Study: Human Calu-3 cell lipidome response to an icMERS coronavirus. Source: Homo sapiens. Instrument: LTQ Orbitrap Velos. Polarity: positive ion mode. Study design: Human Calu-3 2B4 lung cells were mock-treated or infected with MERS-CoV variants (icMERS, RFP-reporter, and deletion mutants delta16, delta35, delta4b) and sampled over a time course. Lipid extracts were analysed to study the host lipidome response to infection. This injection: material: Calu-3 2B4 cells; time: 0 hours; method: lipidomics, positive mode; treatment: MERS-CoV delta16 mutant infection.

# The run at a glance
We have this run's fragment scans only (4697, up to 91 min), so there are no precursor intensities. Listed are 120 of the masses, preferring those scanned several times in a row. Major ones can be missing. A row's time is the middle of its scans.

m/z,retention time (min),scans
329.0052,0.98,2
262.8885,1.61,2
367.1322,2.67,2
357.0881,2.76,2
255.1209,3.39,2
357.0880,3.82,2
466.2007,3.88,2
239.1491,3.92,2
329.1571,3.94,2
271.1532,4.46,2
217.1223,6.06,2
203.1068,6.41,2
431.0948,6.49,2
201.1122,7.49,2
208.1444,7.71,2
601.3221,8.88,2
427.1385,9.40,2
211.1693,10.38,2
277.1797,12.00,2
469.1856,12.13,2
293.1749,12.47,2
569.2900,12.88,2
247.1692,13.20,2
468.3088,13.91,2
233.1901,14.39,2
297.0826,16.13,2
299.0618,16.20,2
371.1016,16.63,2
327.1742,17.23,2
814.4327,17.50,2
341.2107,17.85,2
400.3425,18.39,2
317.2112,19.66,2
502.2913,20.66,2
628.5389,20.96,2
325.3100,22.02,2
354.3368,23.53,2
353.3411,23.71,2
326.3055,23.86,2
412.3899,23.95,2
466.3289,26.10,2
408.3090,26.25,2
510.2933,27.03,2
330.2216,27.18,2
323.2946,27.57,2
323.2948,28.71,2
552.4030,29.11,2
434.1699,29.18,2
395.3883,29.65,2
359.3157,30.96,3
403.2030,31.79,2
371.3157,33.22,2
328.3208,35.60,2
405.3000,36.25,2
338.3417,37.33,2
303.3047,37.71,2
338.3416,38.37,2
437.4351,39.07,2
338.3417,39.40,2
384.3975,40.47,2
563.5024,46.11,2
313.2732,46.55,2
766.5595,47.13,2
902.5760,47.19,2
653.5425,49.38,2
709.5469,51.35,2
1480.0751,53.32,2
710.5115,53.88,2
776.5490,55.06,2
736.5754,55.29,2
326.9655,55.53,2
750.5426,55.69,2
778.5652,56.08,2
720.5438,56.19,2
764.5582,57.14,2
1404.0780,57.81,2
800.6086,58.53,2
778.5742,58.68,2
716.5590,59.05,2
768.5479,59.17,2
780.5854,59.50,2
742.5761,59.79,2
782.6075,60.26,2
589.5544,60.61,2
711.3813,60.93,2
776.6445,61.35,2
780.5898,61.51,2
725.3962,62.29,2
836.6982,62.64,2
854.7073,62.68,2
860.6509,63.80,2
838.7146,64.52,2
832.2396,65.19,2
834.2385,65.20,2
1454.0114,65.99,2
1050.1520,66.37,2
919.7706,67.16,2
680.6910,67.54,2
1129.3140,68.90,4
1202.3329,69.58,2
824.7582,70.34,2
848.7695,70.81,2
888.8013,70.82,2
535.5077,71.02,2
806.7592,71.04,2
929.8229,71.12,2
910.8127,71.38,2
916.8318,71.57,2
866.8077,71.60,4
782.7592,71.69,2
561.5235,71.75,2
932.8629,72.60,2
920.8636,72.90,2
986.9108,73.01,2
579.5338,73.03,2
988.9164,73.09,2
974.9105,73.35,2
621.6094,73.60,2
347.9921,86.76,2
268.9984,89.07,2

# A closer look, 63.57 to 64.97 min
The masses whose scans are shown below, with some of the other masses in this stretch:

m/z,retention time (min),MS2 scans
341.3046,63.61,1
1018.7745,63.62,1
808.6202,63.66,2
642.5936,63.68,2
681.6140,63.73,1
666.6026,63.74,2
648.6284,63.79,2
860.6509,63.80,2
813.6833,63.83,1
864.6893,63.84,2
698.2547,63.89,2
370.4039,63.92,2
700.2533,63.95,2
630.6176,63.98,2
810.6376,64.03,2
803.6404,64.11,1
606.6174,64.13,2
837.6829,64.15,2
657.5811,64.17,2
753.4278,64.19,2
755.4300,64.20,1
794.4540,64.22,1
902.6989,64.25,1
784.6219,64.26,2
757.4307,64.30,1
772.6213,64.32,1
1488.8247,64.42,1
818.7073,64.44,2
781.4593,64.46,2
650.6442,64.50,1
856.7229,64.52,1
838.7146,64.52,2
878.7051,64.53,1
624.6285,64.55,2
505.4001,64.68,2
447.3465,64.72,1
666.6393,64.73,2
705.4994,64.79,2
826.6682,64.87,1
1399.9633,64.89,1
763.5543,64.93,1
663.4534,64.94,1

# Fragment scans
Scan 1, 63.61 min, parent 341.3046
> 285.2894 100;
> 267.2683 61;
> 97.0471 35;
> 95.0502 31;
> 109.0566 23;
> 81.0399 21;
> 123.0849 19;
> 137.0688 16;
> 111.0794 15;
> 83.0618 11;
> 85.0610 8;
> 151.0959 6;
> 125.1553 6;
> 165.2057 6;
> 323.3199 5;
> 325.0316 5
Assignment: Best ion formula, uncertain: C21H41O3+.

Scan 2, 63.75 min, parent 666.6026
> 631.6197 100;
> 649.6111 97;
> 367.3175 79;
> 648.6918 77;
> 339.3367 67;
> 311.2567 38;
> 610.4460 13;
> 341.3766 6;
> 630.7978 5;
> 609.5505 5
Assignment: Best ion formula, uncertain: C41H80NO5+. Some main peaks are unassigned, so the spectrum may be mixed.

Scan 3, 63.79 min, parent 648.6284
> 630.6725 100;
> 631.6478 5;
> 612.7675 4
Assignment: The ion is C42H82NO3+. This scan alone may not settle the call. Some main peaks are unassigned, so the spectrum may be mixed.

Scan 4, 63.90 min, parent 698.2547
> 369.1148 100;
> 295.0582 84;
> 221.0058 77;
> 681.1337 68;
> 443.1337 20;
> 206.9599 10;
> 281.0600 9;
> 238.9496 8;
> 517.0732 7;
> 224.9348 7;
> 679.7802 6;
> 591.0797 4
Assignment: Likely siloxane background ion. This scan alone may not settle the call.

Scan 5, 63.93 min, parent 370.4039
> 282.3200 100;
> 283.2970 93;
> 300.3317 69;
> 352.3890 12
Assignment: The ion is C24H52NO+. This scan alone may not settle the call.

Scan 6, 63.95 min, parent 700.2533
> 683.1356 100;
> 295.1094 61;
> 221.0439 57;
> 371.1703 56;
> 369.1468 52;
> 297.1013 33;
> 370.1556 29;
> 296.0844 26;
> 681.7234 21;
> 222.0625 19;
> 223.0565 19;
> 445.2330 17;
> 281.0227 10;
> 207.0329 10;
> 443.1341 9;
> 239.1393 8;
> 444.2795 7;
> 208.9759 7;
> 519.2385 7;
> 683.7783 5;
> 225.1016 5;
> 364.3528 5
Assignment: Likely siloxane background ion. This scan alone may not settle the call.

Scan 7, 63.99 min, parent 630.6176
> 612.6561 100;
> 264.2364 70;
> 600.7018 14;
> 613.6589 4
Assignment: The ion is C42H80NO2+. This scan alone may not settle the call. Some main peaks are unassigned, so the spectrum may be mixed.

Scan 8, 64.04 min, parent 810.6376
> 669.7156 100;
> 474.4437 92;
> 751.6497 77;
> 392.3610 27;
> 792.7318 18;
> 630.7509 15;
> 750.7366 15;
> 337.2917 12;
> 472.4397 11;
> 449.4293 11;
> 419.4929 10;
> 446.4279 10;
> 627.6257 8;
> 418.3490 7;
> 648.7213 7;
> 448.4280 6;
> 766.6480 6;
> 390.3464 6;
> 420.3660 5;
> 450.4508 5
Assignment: Best ion formula, uncertain: C47H89NO7P+. Another ion of the same compound would help confirm this.

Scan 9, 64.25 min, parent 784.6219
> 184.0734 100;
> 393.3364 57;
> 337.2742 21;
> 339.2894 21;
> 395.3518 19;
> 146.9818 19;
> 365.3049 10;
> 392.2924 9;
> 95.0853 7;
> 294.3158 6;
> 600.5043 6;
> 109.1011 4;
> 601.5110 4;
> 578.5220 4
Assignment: The ion is C45H87NO7P+. Likely class: Glycerophospholipids.
Peaks: m/z 395.3518 C25H47O3+; m/z 393.3364 C25H45O3+; m/z 392.2924 C20H43NO4P+; m/z 365.3049 C23H41O3+; m/z 339.2894 C21H39O3+; m/z 337.2742 C21H37O3+; m/z 294.3158 C20H40N+; m/z 184.0734 C5H15NO4P+; m/z 109.1011 C8H13+; m/z 95.0853 C7H11+

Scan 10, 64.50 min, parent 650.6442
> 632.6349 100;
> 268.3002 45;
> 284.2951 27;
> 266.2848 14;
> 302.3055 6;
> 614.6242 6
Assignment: Tentatively the lipid Cer 42:1;O2 (C42H83NO3, [M+H]+).
Peaks: m/z 632.6349 C42H82NO2+ (H2O lost); m/z 614.6242 C42H80NO+ (2 H2O lost); m/z 302.3055 C18H40NO2+; m/z 284.2951 C18H38NO+; m/z 268.3002 C18H38N+; m/z 266.2848 C18H36N+

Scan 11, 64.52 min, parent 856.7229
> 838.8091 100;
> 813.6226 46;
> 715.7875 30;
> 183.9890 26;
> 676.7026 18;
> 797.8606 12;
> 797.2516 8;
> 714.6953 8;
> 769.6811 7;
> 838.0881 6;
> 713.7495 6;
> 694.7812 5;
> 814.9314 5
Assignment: Best ion formula, uncertain: C50H98NO9+. This scan alone may not settle the call. Some main peaks are unassigned, so the spectrum may be mixed.

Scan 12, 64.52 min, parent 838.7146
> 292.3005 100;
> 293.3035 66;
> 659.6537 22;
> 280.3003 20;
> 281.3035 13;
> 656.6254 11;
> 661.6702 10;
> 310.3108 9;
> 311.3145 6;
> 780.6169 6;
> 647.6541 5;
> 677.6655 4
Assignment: Tentatively the lipid HexCer 44:2;O2 (C50H95NO8, [M+H]+).
Peaks: m/z 656.6254 C48H80+•; m/z 310.3108 C20H40NO+; m/z 292.3005 C20H38N+; m/z 280.3003 C19H38N+

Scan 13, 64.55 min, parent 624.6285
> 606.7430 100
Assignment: The ion is C40H82NO3+. This scan alone may not settle the call. Some main peaks are unassigned, so the spectrum may be mixed.

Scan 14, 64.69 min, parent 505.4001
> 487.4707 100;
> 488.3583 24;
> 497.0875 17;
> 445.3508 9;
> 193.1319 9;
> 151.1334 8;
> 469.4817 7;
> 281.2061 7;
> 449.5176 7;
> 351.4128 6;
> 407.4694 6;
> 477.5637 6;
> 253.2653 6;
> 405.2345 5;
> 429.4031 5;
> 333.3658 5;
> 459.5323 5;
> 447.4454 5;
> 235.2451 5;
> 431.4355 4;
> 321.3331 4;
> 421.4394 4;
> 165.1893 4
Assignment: Best ion formula, uncertain: C30H53N2O4+. This scan alone may not settle the call.

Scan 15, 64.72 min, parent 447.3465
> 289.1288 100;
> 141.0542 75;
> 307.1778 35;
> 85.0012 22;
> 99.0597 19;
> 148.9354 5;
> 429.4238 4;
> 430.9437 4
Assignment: Best ion formula, uncertain: C28H47O4+. This scan alone may not settle the call. Some main peaks are unassigned, so the spectrum may be mixed.

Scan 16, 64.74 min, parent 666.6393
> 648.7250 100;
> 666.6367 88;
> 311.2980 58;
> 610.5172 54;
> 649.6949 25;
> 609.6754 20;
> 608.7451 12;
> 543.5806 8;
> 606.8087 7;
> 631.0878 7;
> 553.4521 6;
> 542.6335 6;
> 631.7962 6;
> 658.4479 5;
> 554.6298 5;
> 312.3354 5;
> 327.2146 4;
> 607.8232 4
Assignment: Best ion formula, uncertain: C42H84NO4+. This scan alone may not settle the call. Some main peaks are unassigned, so the spectrum may be mixed.

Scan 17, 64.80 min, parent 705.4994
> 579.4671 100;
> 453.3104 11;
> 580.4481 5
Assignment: Best ion formula, uncertain: C45H70O4P+. This scan alone may not settle the call.
Chance of each structure for C45H69O4P [M+H]+: tris(4-nonylphenyl) phosphate, CCCCCCCCCc1ccc(OP(=O)(Oc2ccc(CCCCCCCCC)cc2)Oc2ccc(CCCCCCCCC)cc2)cc1 (0.05); tris(2-nonylphenyl) phosphate, CCCCCCCCCc1ccccc1OP(=O)(Oc1ccccc1CCCCCCCCC)Oc1ccccc1CCCCCCCCC (0.05); other (0.90)

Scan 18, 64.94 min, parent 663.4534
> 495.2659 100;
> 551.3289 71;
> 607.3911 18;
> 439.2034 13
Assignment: [M+H]+ of C42H63O4P; probably Tris(2,4-di-tert-butylphenyl)phosphate, CC(C)(C)c1ccc(OP(=O)(Oc2ccc(C(C)(C)C)cc2C(C)(C)C)Oc2ccc(C(C)(C)C)cc2C(C)(C)C)c(C(C)(C)C)c1 or a near isomer. Likely class: Organic phosphoric acids and derivatives.
Chance of each structure for C42H63O4P [M+H]+: Tris(2,4-di-tert-butylphenyl)phosphate, CC(C)(C)c1ccc(OP(=O)(Oc2ccc(C(C)(C)C)cc2C(C)(C)C)Oc2ccc(C(C)(C)C)cc2C(C)(C)C)c(C(C)(C)C)c1 (0.40); tris(3,5-ditert-butylphenyl) phosphate, CC(C)(C)c1cc(OP(=O)(Oc2cc(C(C)(C)C)cc(C(C)(C)C)c2)Oc2cc(C(C)(C)C)cc(C(C)(C)C)c2)cc(C(C)(C)C)c1 (0.04); other (0.56)
Peaks: m/z 607.3911 C38H56O4P+ (C4H8 lost); m/z 551.3289 C34H48O4P+; m/z 495.2659 C30H40O4P+; m/z 439.2034 C26H32O4P+

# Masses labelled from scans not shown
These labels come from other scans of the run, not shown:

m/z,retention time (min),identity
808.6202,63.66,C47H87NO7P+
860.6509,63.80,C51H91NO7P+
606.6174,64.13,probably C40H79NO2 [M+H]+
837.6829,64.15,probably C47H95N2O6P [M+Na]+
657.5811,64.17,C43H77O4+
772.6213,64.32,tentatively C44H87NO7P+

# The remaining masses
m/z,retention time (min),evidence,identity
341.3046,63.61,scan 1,tentatively C21H41O3+
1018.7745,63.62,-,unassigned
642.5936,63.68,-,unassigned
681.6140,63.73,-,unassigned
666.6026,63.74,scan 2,tentatively C41H80NO5+ (the spectrum may be mixed)
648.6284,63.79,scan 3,probably C42H82NO3+ (the spectrum may be mixed)
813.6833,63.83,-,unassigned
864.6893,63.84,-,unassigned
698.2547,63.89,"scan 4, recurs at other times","probably a siloxane background ion (perhaps background, or a peak's tail)"
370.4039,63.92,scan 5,probably C24H52NO+
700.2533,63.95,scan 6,probably a siloxane background ion
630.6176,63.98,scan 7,probably C42H80NO2+ (the spectrum may be mixed)
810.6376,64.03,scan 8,tentatively C47H89NO7P+
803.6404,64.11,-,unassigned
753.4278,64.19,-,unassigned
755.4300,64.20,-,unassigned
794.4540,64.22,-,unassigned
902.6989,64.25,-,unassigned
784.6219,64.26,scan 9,C45H87NO7P+
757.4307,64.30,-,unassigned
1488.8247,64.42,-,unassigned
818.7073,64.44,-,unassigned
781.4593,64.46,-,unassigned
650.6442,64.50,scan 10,"tentatively Cer 42:1;O2, C42H83NO3 [M+H]+"
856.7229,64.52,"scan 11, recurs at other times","tentatively C50H98NO9+ (the spectrum may be mixed) (perhaps background, or a peak's tail)"
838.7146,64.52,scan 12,"tentatively HexCer 44:2;O2, C50H95NO8 [M+H]+"
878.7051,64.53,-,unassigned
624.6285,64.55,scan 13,probably C40H82NO3+ (the spectrum may be mixed)
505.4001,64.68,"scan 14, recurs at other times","tentatively C30H53N2O4+ (perhaps background, or a peak's tail)"
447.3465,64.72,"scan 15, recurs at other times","tentatively C28H47O4+ (the spectrum may be mixed) (perhaps background, or a peak's tail)"
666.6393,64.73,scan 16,tentatively C42H84NO4+ (the spectrum may be mixed)
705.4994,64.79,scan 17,tentatively C45H70O4P+
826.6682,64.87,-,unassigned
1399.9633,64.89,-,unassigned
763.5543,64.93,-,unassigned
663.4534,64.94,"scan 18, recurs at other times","likely Tris(2,4-di-tert-butylphenyl)phosphate or an isomer, C42H63O4P [M+H]+, usually a lab contaminant (perhaps background, or a peak's tail)"